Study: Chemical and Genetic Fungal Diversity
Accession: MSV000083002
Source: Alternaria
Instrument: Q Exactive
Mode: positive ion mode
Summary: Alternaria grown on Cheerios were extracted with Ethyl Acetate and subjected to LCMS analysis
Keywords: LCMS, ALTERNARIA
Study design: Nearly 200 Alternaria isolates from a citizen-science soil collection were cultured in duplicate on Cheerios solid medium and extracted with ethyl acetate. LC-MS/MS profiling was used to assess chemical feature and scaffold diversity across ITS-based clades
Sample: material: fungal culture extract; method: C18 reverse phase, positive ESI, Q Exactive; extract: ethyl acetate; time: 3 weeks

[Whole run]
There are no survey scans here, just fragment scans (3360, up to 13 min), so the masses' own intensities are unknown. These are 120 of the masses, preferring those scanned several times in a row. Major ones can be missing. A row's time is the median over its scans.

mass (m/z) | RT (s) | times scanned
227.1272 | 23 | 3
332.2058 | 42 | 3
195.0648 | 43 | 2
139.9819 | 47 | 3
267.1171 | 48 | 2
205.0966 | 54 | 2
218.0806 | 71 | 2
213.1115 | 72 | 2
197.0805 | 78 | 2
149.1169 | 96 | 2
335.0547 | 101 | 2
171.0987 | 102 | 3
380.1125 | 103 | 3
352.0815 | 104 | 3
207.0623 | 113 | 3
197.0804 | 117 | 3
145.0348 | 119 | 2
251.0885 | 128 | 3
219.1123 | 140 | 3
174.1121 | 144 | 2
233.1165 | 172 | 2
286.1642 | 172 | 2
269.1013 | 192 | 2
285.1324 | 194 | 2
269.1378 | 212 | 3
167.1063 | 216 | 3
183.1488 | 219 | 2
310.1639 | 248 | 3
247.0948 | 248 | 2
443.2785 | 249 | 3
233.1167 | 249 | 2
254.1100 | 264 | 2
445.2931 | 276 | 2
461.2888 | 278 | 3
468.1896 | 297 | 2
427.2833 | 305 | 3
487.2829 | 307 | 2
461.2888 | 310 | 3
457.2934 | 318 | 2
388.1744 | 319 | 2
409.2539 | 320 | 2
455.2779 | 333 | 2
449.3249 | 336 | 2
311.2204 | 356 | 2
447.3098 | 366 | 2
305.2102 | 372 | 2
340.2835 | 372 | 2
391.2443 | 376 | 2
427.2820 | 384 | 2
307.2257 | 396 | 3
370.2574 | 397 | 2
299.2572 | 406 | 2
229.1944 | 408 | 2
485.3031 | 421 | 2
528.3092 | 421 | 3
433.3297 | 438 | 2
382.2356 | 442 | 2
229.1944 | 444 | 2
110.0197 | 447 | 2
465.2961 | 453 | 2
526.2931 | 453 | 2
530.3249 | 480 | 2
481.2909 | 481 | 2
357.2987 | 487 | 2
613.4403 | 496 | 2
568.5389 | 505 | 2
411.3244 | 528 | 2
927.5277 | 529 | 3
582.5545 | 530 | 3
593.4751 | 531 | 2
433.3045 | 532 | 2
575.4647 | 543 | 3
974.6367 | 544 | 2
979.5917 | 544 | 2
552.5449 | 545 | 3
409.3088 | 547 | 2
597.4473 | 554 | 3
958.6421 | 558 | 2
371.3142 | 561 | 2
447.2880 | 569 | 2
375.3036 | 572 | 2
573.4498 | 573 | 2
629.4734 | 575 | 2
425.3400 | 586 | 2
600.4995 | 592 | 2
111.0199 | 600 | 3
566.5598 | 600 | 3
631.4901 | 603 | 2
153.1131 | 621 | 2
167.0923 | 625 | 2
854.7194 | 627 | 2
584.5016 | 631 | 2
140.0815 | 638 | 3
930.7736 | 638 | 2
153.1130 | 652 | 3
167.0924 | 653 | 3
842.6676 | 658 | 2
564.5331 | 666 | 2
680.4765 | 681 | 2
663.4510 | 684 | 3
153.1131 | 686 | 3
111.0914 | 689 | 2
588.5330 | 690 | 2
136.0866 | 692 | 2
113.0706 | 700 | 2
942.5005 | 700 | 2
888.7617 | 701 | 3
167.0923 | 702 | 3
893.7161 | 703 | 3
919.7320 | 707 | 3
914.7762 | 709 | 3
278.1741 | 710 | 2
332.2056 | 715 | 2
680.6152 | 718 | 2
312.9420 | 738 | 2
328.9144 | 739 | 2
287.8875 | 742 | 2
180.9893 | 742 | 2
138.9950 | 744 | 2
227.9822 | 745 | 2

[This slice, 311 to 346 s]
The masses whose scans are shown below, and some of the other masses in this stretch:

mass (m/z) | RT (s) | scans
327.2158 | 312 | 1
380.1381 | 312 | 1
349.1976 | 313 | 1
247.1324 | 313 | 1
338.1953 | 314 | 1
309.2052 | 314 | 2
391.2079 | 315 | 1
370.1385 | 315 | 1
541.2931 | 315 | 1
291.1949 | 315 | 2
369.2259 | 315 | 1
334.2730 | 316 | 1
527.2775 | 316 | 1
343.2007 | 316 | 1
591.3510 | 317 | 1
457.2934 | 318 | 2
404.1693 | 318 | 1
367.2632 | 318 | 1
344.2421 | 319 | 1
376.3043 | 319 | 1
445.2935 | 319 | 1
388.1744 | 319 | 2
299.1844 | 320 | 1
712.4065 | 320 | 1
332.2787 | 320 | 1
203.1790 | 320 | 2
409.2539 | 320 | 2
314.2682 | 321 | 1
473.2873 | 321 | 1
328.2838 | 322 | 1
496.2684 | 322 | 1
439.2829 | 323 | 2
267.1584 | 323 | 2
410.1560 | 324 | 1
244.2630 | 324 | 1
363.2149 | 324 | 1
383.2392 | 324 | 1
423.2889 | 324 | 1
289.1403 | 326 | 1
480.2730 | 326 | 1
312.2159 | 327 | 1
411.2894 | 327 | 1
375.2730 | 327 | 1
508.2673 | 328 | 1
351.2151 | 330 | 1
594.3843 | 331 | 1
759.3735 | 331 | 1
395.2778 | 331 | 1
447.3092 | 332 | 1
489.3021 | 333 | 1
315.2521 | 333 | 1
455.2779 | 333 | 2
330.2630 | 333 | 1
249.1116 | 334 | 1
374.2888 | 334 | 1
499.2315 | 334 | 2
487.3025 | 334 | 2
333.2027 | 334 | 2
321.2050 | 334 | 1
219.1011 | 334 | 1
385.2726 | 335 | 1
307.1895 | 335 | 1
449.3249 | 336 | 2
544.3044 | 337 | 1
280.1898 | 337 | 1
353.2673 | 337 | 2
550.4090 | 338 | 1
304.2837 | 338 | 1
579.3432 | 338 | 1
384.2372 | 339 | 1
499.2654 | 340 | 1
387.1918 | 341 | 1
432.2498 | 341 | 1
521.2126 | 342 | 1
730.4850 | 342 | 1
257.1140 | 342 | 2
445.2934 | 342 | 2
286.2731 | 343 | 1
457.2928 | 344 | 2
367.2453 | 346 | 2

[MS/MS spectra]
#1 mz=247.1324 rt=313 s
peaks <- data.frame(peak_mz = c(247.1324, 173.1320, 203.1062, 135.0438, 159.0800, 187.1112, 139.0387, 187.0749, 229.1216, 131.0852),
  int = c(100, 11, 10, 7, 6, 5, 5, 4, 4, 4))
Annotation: Ion formula C15H19O3+; adduct and structure open.
Fragment ions: m/z 247.1324 C15H19O3+ (precursor); m/z 229.1216 C15H17O2+ loss of H2O; m/z 203.1062 C13H15O2+ loss of C2H4O; m/z 187.1112 C13H15O+ loss of C2H4O2; m/z 187.0749 C12H11O2+ loss of C3H8O; m/z 173.1320 C13H17+ loss of C2H2O3; m/z 159.0800 C11H11O+ loss of C4H8O2; m/z 139.0387 C7H7O3+ loss of C8H12; m/z 135.0438 C8H7O2+ loss of C7H12O; m/z 131.0852 C10H11+ loss of C5H8O3

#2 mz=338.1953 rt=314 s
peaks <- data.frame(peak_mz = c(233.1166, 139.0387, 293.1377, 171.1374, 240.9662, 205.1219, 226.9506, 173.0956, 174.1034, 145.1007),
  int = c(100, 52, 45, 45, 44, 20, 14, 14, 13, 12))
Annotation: Ion formula C18H28NO5+; adduct and structure open.
Fragment ions: m/z 293.1377 C16H21O5+ loss of C2H7N; m/z 233.1166 C14H17O3+ loss of C4H11NO2; m/z 205.1219 C13H17O2+ loss of C5H11NO3; m/z 174.1034 C12H14O+•; m/z 173.0956 C12H13O+ loss of C6H15NO4; m/z 171.1374 C10H19O2+ loss of C8H9NO3; m/z 145.1007 C11H13+ loss of C7H15NO5; m/z 139.0387 C7H7O3+ loss of C11H21NO2

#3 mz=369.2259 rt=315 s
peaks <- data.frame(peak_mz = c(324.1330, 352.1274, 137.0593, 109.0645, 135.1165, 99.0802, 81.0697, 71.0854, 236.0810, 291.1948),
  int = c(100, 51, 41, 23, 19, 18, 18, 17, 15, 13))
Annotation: Tentative composition C20H33O6+. Some main peaks are unassigned, so the spectrum may be mixed.

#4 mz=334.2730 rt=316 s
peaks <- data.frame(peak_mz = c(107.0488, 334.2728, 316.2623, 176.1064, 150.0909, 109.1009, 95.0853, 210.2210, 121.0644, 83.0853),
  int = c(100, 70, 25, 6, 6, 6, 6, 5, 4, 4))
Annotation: 4-[(E)-3-Hydroxy-8,10-dimethyl-2-(methylamino)dodec-6-enyl]phenol, C21H35NO2, [M+H]+, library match (level 2). SMILES C(c1ccc(O)cc1)C(NC)C(O)CCC=CC(C)CC(C)CC The spectrum does not place double bonds or branches.
Fragment ions: m/z 334.2728 C21H36NO2+ (precursor); m/z 316.2623 C21H34NO+ loss of H2O; m/z 210.2210 C14H28N+ loss of C7H8O2; m/z 176.1064 C11H14NO+ loss of C10H22O; m/z 150.0909 C9H12NO+ loss of C12H24O; m/z 121.0644 C8H9O+; m/z 109.1009 C8H13+; m/z 107.0488 C7H7O+; m/z 95.0853 C7H11+; m/z 83.0853 C6H11+

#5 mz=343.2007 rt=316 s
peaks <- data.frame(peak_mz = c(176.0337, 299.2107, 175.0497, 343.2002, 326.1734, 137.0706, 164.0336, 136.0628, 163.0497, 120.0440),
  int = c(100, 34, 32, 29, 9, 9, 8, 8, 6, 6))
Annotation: Likely formula C20H26N2O3 ([M+H]+, ion C20H27N2O3+).
Fragment ions: m/z 343.2002 C20H27N2O3+ (precursor); m/z 326.1734 C20H24NO3+ loss of NH3; m/z 299.2107 C19H27N2O+ loss of CO2; m/z 176.0337 C9H6NO3+ loss of C11H21N; m/z 175.0497 C9H7N2O2+ loss of C11H20O; m/z 164.0336 C8H6NO3+ loss of C12H21N; m/z 163.0497 C8H7N2O2+ loss of C12H20O; m/z 137.0706 C7H9N2O+; m/z 120.0440 C7H6NO+

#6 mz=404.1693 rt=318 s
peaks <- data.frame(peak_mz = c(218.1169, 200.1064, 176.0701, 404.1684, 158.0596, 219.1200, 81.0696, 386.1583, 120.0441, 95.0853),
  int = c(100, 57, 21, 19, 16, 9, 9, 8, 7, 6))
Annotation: Ion formula C21H26NO7+; adduct and structure open.
Fragment ions: m/z 404.1684 C21H26NO7+ (precursor); m/z 386.1583 C21H24NO6+ loss of H2O; m/z 218.1169 C13H16NO2+ loss of C8H10O5; m/z 200.1064 C13H14NO+; m/z 176.0701 C10H10NO2+; m/z 158.0596 C10H8NO+; m/z 120.0441 C7H6NO+; m/z 95.0853 C7H11+; m/z 81.0696 C6H9+

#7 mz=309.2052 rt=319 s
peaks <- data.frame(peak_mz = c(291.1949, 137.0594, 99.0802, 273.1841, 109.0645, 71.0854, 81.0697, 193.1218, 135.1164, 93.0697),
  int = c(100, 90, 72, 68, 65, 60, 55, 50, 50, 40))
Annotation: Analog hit: FA 18:3;O | [M+H]+ | delta +13.9793 | +O -H2. Formula C18H28O4, [M+H]+. The link is tentative.
Fragment ions: m/z 291.1949 C18H27O3+ loss of H2O; m/z 193.1218 C12H17O2+ loss of C6H12O2; m/z 135.1164 C10H15+ loss of C8H14O4; m/z 109.0645 C7H9O+; m/z 99.0802 C6H11O+; m/z 93.0697 C7H9+; m/z 81.0697 C6H9+; m/z 71.0854 C5H11+

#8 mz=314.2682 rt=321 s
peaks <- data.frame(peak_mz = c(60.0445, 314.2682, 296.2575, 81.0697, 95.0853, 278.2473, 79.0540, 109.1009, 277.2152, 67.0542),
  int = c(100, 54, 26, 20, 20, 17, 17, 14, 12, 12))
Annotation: Level 3: related to the [M+H]+ ion of 3-hydroxyhexadecanoyl glycine, CCCCCCCCCCCCCC(O)CC(=O)NCC(=O)O, with -O (-15.9949 Da). Likely C18H35NO3, observed as [M+H]+. Treat the relationship as a lead only.
Fragment ions: m/z 314.2682 C18H36NO3+ (precursor); m/z 296.2575 C18H34NO2+ loss of H2O; m/z 109.1009 C8H13+; m/z 95.0853 C7H11+; m/z 81.0697 C6H9+; m/z 79.0540 C6H7+; m/z 67.0542 C5H7+; m/z 60.0445 C2H6NO+

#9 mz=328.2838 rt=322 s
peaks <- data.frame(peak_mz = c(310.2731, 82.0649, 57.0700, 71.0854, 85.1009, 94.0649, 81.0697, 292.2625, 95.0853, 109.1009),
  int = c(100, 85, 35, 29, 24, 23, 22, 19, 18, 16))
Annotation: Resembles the [M+H]+ spectrum of SPB 17:1;O2 (m/z 286.2741); the precursor differs by +C2H2O. So [M+H]+ of C19H37NO3. The formula is firmer than the structure.
Fragment ions: m/z 310.2731 C19H36NO2+ loss of H2O; m/z 292.2625 C19H34NO+ loss of 2 H2O; m/z 109.1009 C8H13+; m/z 95.0853 C7H11+; m/z 85.1009 C6H13+; m/z 82.0649 C5H8N+; m/z 81.0697 C6H9+; m/z 71.0854 C5H11+; m/z 57.0700 C4H9+

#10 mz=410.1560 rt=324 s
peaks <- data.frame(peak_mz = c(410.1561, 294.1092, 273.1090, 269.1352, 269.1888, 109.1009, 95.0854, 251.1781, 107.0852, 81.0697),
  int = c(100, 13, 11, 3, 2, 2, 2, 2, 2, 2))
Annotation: Likely formula C21H25NO6 ([M+Na]+, ion C21H25NNaO6+).
Fragment ions: m/z 410.1561 C21H25NNaO6+ (precursor); m/z 294.1092 C16H17NNaO3+ loss of C5H8O3; m/z 273.1090 C14H18NaO4+ loss of C7H7NO2; m/z 269.1888 C19H25O+ loss of C2NNaO5; m/z 251.1781 C19H23+ loss of C2H2NNaO6; m/z 109.1009 C8H13+; m/z 107.0852 C8H11+; m/z 95.0854 C7H11+; m/z 81.0697 C6H9+

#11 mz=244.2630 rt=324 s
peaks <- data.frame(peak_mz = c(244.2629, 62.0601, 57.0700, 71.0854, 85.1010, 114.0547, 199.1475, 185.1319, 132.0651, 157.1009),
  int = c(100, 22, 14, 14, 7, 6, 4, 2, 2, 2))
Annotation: Likely formula C15H33NO ([M+H]+, ion C15H34NO+).
Structure candidates for C15H33NO [M+H]+, most likely first: 2-(tridecan-2-ylamino)ethanol, CCCCCCCCCCCC(C)NCCO 15%; something else 85%
Fragment ions: m/z 244.2629 C15H34NO+ (precursor); m/z 85.1010 C6H13+ loss of C9H21NO; m/z 71.0854 C5H11+ loss of C10H23NO; m/z 62.0601 C2H8NO+ loss of C13H26; m/z 57.0700 C4H9+ loss of C11H25NO

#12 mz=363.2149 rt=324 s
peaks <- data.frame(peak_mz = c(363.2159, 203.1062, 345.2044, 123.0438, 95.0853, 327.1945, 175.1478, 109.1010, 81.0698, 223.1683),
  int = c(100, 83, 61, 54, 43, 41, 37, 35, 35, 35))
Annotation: Likely formula C21H30O5 ([M+H]+, ion C21H31O5+).
Structure candidates for C21H30O5 [M+H]+, most likely first: Tricycloalternarene K, CC(CCCC(C)C1=CCC2(C)OC3=C(CC12)C(=O)CCC3O)C(=O)O 8%; CC(CCCC(C)C1=CCC2(C)OC3=C(CC12)C(=O)C(O)CC3)C(=O)O 3%; something else 89%
Fragment ions: m/z 363.2159 C21H31O5+ (precursor); m/z 345.2044 C21H29O4+ loss of H2O; m/z 327.1945 C21H27O3+ loss of 2 H2O; m/z 223.1683 C14H23O2+ loss of C7H8O3; m/z 203.1062 C13H15O2+ loss of C8H16O3; m/z 175.1478 C13H19+ loss of C8H12O5; m/z 123.0438 C7H7O2+; m/z 109.1010 C8H13+; m/z 95.0853 C7H11+; m/z 81.0698 C6H9+

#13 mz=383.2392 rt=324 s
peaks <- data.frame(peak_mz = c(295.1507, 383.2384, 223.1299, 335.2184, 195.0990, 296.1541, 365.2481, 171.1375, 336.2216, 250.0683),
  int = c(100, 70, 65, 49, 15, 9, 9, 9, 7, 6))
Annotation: Likely formula C19H36O6 ([M+Na]+, ion C19H36NaO6+).
Fragment ions: m/z 383.2384 C19H36NaO6+ (precursor); m/z 335.2184 C18H32NaO4+ loss of CH4O2; m/z 295.1507 C14H24NaO5+ loss of C5H12O; m/z 223.1299 C11H20NaO3+ loss of C8H16O3; m/z 195.0990 C9H16NaO3+ loss of C10H20O3; m/z 171.1375 C10H19O2+

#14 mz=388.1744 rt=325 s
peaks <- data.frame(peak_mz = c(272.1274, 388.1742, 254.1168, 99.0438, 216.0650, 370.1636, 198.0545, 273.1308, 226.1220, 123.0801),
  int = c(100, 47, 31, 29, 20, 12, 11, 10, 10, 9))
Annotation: Comes out with scan 10, and together they fit one molecule, C21H25NO6, as [M+Na]+ there and [M+H]+ here. The ion is then C21H26NO6+.
Fragment ions: m/z 388.1742 C21H26NO6+ (precursor); m/z 370.1636 C21H24NO5+ loss of H2O; m/z 272.1274 C16H18NO3+ loss of C5H8O3; m/z 254.1168 C16H16NO2+ loss of C5H10O4; m/z 226.1220 C15H16NO+ loss of C6H10O5; m/z 216.0650 C12H10NO3+ loss of C9H16O3; m/z 198.0545 C12H8NO2+ loss of C9H18O4; m/z 123.0801 C8H11O+; m/z 99.0438 C5H7O2+

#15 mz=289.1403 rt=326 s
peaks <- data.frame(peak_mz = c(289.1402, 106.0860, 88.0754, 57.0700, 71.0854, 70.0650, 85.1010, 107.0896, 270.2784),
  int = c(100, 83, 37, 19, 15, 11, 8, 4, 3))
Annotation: Small ions: 106.0860 C4H12NO2+, 88.0754 C4H10NO+, 85.1010 C6H13+, 71.0854 C5H11+, 70.0650 C4H8N+, 57.0700 C4H9+.

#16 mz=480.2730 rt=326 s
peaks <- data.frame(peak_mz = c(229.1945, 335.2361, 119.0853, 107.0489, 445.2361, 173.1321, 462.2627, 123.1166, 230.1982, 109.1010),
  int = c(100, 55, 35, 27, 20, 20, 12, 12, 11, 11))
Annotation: Ion formula C29H38NO5+; adduct and structure open.
Fragment ions: m/z 462.2627 C29H36NO4+ loss of H2O; m/z 445.2361 C29H33O4+ loss of H2O + NH3; m/z 335.2361 C24H31O+ loss of C5H7NO4; m/z 229.1945 C17H25+; m/z 173.1321 C13H17+; m/z 123.1166 C9H15+; m/z 119.0853 C9H11+; m/z 109.1010 C8H13+; m/z 107.0489 C7H7O+

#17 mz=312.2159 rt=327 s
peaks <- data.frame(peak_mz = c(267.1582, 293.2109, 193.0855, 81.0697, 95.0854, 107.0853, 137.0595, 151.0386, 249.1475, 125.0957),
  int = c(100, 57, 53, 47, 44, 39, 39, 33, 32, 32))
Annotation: Likely formula C17H26O4 ([M+NH4]+, ion C17H30NO4+).
Fragment ions: m/z 267.1582 C15H23O4+ loss of C2H7N; m/z 249.1475 C15H21O3+; m/z 151.0386 C8H7O3+; m/z 137.0595 C8H9O2+ loss of C9H21NO2; m/z 125.0957 C8H13O+ loss of C9H17NO3; m/z 107.0853 C8H11+; m/z 95.0854 C7H11+; m/z 81.0697 C6H9+

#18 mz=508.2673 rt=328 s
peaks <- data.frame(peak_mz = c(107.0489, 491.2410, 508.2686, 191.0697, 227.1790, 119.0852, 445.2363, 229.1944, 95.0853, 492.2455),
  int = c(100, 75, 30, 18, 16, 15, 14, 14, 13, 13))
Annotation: Likely formula C30H34O6 ([M+NH4]+, ion C30H38NO6+).
Fragment ions: m/z 508.2686 C30H38NO6+ (precursor); m/z 491.2410 C30H35O6+ loss of NH3; m/z 445.2363 C29H33O4+ loss of CH5NO2; m/z 229.1944 C17H25+; m/z 227.1790 C17H23+; m/z 191.0697 C11H11O3+; m/z 119.0852 C9H11+; m/z 107.0489 C7H7O+; m/z 95.0853 C7H11+

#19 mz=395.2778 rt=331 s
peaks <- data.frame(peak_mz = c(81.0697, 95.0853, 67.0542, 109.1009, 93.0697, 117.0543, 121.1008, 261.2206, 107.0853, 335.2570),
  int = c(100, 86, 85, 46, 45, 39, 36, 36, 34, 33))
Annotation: Ion formula C23H39O5+; adduct and structure open.
Fragment ions: m/z 335.2570 C21H35O3+ loss of C2H4O2; m/z 261.2206 C18H29O+ loss of C5H10O4; m/z 117.0543 C5H9O3+; m/z 109.1009 C8H13+; m/z 107.0853 C8H11+; m/z 95.0853 C7H11+; m/z 93.0697 C7H9+; m/z 81.0697 C6H9+; m/z 67.0542 C5H7+

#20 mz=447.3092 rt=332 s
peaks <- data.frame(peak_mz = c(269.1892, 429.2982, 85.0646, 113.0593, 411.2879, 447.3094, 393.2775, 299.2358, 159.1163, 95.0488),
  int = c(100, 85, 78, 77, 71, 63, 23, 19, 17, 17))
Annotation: Ion formula C27H43O5+; adduct and structure open.
Fragment ions: m/z 447.3094 C27H43O5+ (precursor); m/z 429.2982 C27H41O4+ loss of H2O; m/z 411.2879 C27H39O3+ loss of 2 H2O; m/z 393.2775 C27H37O2+ loss of 3 H2O; m/z 299.2358 C21H31O+ loss of C6H12O4; m/z 269.1892 C19H25O+ loss of C8H18O4; m/z 159.1163 C12H15+; m/z 113.0593 C6H9O2+; m/z 95.0488 C6H7O+; m/z 85.0646 C5H9O+

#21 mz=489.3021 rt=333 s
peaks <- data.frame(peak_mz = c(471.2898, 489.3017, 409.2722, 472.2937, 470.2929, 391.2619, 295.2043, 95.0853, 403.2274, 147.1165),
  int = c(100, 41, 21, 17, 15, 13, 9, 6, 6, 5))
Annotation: Small ions: 147.1165 C11H15+, 95.0853 C7H11+. Tentative formulas, best first: C29H45O4S+ 0.42.

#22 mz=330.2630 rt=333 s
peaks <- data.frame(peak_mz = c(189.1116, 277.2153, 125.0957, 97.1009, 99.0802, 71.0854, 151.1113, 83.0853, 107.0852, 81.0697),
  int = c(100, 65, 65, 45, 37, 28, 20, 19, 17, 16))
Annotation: Ion formula C18H36NO4+; adduct and structure open.
Fragment ions: m/z 277.2153 C18H29O2+ loss of 2 H2O + NH3; m/z 189.1116 C9H17O4+ loss of C9H19N; m/z 151.1113 C10H15O+; m/z 125.0957 C8H13O+; m/z 107.0852 C8H11+; m/z 99.0802 C6H11O+; m/z 97.1009 C7H13+; m/z 83.0853 C6H11+; m/z 81.0697 C6H9+; m/z 71.0854 C5H11+

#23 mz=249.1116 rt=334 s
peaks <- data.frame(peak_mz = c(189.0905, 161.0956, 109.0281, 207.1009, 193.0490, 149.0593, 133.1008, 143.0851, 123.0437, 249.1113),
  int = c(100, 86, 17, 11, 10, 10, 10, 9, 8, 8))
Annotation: Ion formula C14H17O4+; adduct and structure open.
Fragment ions: m/z 249.1113 C14H17O4+ (precursor); m/z 207.1009 C12H15O3+ loss of C2H2O; m/z 193.0490 C10H9O4+ loss of C4H8; m/z 189.0905 C12H13O2+ loss of C2H4O2; m/z 161.0956 C11H13O+ loss of C3H4O3; m/z 149.0593 C9H9O2+ loss of C5H8O2; m/z 143.0851 C11H11+ loss of C3H6O4; m/z 133.1008 C10H13+ loss of C4H4O4; m/z 123.0437 C7H7O2+ loss of C7H10O2; m/z 109.0281 C6H5O2+ loss of C8H12O2

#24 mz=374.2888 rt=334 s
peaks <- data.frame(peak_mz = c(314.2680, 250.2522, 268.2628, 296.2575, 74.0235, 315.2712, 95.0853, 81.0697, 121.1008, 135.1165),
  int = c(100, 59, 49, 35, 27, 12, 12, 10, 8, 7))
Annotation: Likely formula C20H39NO5 ([M+H]+, ion C20H40NO5+). Class: Carboxylic acids and derivatives.
Structure candidates for C20H39NO5 [M+H]+, most likely first: CCCCCCCCCCCCCC(CC(O)C(N)C(=O)O)OC(C)=O (in silico) 12%; something else 88%
Fragment ions: m/z 314.2680 C18H36NO3+ loss of C2H4O2; m/z 296.2575 C18H34NO2+ loss of C2H6O3; m/z 268.2628 C17H34NO+ loss of C3H6O4; m/z 250.2522 C17H32N+ loss of C3H8O5; m/z 135.1165 C10H15+; m/z 95.0853 C7H11+; m/z 81.0697 C6H9+; m/z 74.0235 C2H4NO2+

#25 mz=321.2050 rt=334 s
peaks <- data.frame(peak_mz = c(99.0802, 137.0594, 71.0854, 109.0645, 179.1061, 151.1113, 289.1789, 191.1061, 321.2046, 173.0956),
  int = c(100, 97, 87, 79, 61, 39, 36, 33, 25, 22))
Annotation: Ion formula C19H29O4+; adduct and structure open.
Fragment ions: m/z 321.2046 C19H29O4+ (precursor); m/z 289.1789 C18H25O3+ loss of CH4O; m/z 191.1061 C12H15O2+ loss of C7H14O2; m/z 179.1061 C11H15O2+ loss of C8H14O2; m/z 173.0956 C12H13O+ loss of C7H16O3; m/z 151.1113 C10H15O+ loss of C9H14O3; m/z 137.0594 C8H9O2+ loss of C11H20O2; m/z 109.0645 C7H9O+; m/z 99.0802 C6H11O+; m/z 71.0854 C5H11+

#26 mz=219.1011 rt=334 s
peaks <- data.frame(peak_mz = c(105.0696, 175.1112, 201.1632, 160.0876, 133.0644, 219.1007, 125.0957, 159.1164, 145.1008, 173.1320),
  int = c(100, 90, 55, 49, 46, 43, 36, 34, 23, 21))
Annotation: Ion formula C13H15O3+; adduct and structure open.
Fragment ions: m/z 219.1007 C13H15O3+ (precursor); m/z 175.1112 C12H15O+ loss of CO2; m/z 160.0876 C11H12O+•; m/z 145.1008 C11H13+ loss of C2H2O3; m/z 133.0644 C9H9O+ loss of C4H6O2; m/z 105.0696 C8H9+ loss of C5H6O3

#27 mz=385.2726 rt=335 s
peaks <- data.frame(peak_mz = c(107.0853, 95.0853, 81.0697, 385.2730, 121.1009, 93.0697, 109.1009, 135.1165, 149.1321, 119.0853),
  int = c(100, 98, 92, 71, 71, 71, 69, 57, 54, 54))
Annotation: Ion formula C25H37O3+; adduct and structure open.
Fragment ions: m/z 385.2730 C25H37O3+ (precursor); m/z 149.1321 C11H17+; m/z 135.1165 C10H15+; m/z 119.0853 C9H11+; m/z 109.1009 C8H13+; m/z 107.0853 C8H11+; m/z 95.0853 C7H11+; m/z 93.0697 C7H9+; m/z 81.0697 C6H9+

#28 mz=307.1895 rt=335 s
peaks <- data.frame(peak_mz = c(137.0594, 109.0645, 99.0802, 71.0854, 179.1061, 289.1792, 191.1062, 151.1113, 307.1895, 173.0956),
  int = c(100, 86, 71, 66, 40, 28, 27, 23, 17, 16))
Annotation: Ion formula C18H27O4+; adduct and structure open.
Fragment ions: m/z 307.1895 C18H27O4+ (precursor); m/z 289.1792 C18H25O3+ loss of H2O; m/z 191.1062 C12H15O2+ loss of C6H12O2; m/z 179.1061 C11H15O2+ loss of C7H12O2; m/z 173.0956 C12H13O+ loss of C6H14O3; m/z 151.1113 C10H15O+ loss of C8H12O3; m/z 137.0594 C8H9O2+ loss of C10H18O2; m/z 109.0645 C7H9O+ loss of C11H18O3; m/z 99.0802 C6H11O+; m/z 71.0854 C5H11+

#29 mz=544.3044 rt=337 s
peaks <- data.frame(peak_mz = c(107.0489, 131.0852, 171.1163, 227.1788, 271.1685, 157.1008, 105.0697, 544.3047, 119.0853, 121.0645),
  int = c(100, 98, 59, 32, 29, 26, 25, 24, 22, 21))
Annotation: Ion formula C34H42NO5+; adduct and structure open.
Fragment ions: m/z 544.3047 C34H42NO5+ (precursor); m/z 271.1685 C18H23O2+; m/z 227.1788 C17H23+; m/z 171.1163 C13H15+; m/z 157.1008 C12H13+; m/z 131.0852 C10H11+; m/z 121.0645 C8H9O+; m/z 119.0853 C9H11+; m/z 107.0489 C7H7O+; m/z 105.0697 C8H9+

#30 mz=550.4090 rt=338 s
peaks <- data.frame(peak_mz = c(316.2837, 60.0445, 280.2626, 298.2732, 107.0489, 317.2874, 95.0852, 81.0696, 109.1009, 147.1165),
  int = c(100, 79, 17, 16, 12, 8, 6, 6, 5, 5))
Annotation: Ion formula C32H56NO6+; adduct and structure open.
Fragment ions: m/z 316.2837 C18H38NO3+; m/z 298.2732 C18H36NO2+; m/z 280.2626 C18H34NO+; m/z 147.1165 C11H15+; m/z 109.1009 C8H13+; m/z 107.0489 C7H7O+; m/z 95.0852 C7H11+; m/z 81.0696 C6H9+; m/z 60.0445 C2H6NO+

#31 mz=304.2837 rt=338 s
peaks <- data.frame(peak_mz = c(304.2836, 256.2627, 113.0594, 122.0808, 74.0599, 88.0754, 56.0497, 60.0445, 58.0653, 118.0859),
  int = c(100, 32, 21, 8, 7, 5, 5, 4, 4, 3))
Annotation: Ion formula C17H38NO3+; adduct and structure open.
Fragment ions: m/z 304.2836 C17H38NO3+ (precursor); m/z 256.2627 C16H34NO+ loss of CH4O2; m/z 122.0808 C4H12NO3+ loss of C13H26; m/z 118.0859 C5H12NO2+ loss of C12H26O; m/z 113.0594 C6H9O2+; m/z 88.0754 C4H10NO+; m/z 74.0599 C3H8NO+; m/z 60.0445 C2H6NO+; m/z 58.0653 C3H8N+; m/z 56.0497 C3H6N+

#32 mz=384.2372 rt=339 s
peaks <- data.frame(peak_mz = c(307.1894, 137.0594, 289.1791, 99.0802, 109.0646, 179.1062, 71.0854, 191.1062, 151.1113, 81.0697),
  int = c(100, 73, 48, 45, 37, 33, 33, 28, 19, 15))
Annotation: Likely formula C20H30O6 ([M+NH4]+, ion C20H34NO6+).
Fragment ions: m/z 307.1894 C18H27O4+ loss of C2H7NO2; m/z 289.1791 C18H25O3+; m/z 191.1062 C12H15O2+ loss of C8H19NO4; m/z 179.1062 C11H15O2+; m/z 151.1113 C10H15O+; m/z 137.0594 C8H9O2+; m/z 109.0646 C7H9O+; m/z 99.0802 C6H11O+; m/z 81.0697 C6H9+; m/z 71.0854 C5H11+

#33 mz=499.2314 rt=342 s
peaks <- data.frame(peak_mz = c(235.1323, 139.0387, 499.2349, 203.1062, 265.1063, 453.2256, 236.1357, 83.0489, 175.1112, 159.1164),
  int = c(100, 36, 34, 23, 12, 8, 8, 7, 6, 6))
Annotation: Ion formula C28H35O8+; adduct and structure open.
Fragment ions: m/z 499.2349 C28H35O8+ (precursor); m/z 453.2256 C27H33O6+ loss of CH2O2; m/z 265.1063 C14H17O5+; m/z 235.1323 C14H19O3+; m/z 203.1062 C13H15O2+; m/z 175.1112 C12H15O+; m/z 159.1164 C12H15+; m/z 139.0387 C7H7O3+; m/z 83.0489 C5H7O+

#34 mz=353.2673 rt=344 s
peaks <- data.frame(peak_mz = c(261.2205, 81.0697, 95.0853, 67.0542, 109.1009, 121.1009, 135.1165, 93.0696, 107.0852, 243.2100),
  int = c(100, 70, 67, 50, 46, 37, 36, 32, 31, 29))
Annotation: Ion formula C21H37O4+; adduct and structure open.
Fragment ions: m/z 261.2205 C18H29O+ loss of C3H8O3; m/z 243.2100 C18H27+; m/z 135.1165 C10H15+; m/z 109.1009 C8H13+; m/z 107.0852 C8H11+; m/z 95.0853 C7H11+; m/z 93.0696 C7H9+; m/z 81.0697 C6H9+; m/z 67.0542 C5H7+

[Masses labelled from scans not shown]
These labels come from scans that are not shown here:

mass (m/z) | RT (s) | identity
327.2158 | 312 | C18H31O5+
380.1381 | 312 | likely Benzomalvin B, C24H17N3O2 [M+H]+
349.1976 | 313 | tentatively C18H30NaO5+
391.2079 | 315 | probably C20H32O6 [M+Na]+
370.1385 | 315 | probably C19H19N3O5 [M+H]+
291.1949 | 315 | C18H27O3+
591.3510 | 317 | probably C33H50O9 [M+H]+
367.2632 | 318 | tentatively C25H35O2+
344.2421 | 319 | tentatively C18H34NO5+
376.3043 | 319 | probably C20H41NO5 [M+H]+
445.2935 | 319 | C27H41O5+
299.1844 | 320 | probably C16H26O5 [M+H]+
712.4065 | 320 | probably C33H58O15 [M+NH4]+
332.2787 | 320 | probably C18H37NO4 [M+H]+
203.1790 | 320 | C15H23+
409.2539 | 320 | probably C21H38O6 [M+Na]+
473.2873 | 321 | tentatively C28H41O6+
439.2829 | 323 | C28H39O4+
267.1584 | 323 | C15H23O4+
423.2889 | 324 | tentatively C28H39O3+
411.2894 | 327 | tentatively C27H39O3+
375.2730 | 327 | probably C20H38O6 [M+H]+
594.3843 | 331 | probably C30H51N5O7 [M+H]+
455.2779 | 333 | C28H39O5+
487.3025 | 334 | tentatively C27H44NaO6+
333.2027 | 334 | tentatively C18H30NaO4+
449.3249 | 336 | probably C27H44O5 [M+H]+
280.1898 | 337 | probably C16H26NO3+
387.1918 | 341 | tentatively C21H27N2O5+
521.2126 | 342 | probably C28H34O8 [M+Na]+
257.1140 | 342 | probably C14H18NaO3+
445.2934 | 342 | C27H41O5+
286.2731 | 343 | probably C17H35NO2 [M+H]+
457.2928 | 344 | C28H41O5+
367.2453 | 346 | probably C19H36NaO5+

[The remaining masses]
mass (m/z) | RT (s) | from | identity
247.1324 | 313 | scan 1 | C15H19O3+
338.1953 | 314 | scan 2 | C18H28NO5+
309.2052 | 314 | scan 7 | probably C18H28O4 [M+H]+
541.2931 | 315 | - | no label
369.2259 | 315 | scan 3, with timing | probably [M+H]+ of the molecule that gives 391.2079 (C20H32O6)
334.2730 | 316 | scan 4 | putatively 4-[(E)-3-Hydroxy-8,10-dimethyl-2-(methylamino)dodec-6-enyl]phenol or an isomer, C21H35NO2 [M+H]+
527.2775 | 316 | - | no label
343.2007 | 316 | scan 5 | probably C20H26N2O3 [M+H]+
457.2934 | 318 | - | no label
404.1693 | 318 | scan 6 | C21H26NO7+
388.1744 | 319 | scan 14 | probably C21H25NO6 [M+H]+
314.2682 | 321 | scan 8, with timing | probably [M+H-H2O]+ of the molecule that gives 332.2787 (C18H37NO4)
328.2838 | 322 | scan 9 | probably C19H37NO3 [M+H]+
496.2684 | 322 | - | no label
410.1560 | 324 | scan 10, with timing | probably [M+Na]+ of the molecule that gives 388.1744 (C21H25NO6)
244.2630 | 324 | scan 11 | probably C15H33NO [M+H]+
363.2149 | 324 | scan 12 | probably C21H30O5 [M+H]+
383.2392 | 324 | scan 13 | probably C19H36O6 [M+Na]+
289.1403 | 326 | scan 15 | no label
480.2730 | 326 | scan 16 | C29H38NO5+
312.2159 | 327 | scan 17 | probably C17H26O4 [M+NH4]+
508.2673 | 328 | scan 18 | probably C30H34O6 [M+NH4]+
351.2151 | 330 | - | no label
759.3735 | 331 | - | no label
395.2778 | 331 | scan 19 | C23H39O5+
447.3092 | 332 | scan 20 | C27H43O5+
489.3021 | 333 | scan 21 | no label
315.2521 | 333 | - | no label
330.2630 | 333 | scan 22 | C18H36NO4+
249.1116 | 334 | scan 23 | C14H17O4+
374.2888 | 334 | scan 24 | probably C20H39NO5 [M+H]+
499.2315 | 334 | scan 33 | C28H35O8+
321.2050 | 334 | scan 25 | C19H29O4+
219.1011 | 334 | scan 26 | C13H15O3+
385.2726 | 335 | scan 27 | C25H37O3+
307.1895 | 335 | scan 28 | C18H27O4+
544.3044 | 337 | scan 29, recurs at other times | C34H42NO5+ (perhaps background, or a peak's tail)
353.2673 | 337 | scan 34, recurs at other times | C21H37O4+ (perhaps background, or a peak's tail)
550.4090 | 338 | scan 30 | C32H56NO6+
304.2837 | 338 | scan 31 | C17H38NO3+
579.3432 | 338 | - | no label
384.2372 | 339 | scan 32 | probably C20H30O6 [M+NH4]+
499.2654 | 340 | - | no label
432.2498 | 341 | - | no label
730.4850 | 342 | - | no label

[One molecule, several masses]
- At 315 s, 2 masses probably come from one molecule, C20H32O6: 391.2079 [M+Na]+ and 369.2259 [M+H]+.
- At 319 s, 2 masses probably come from one molecule, C21H25NO6: 388.1744 [M+H]+ and 410.1560 [M+Na]+.
- At 320 s, 2 masses probably come from one molecule, C18H37NO4: 332.2787 [M+H]+ and 314.2682 [M+H-H2O]+.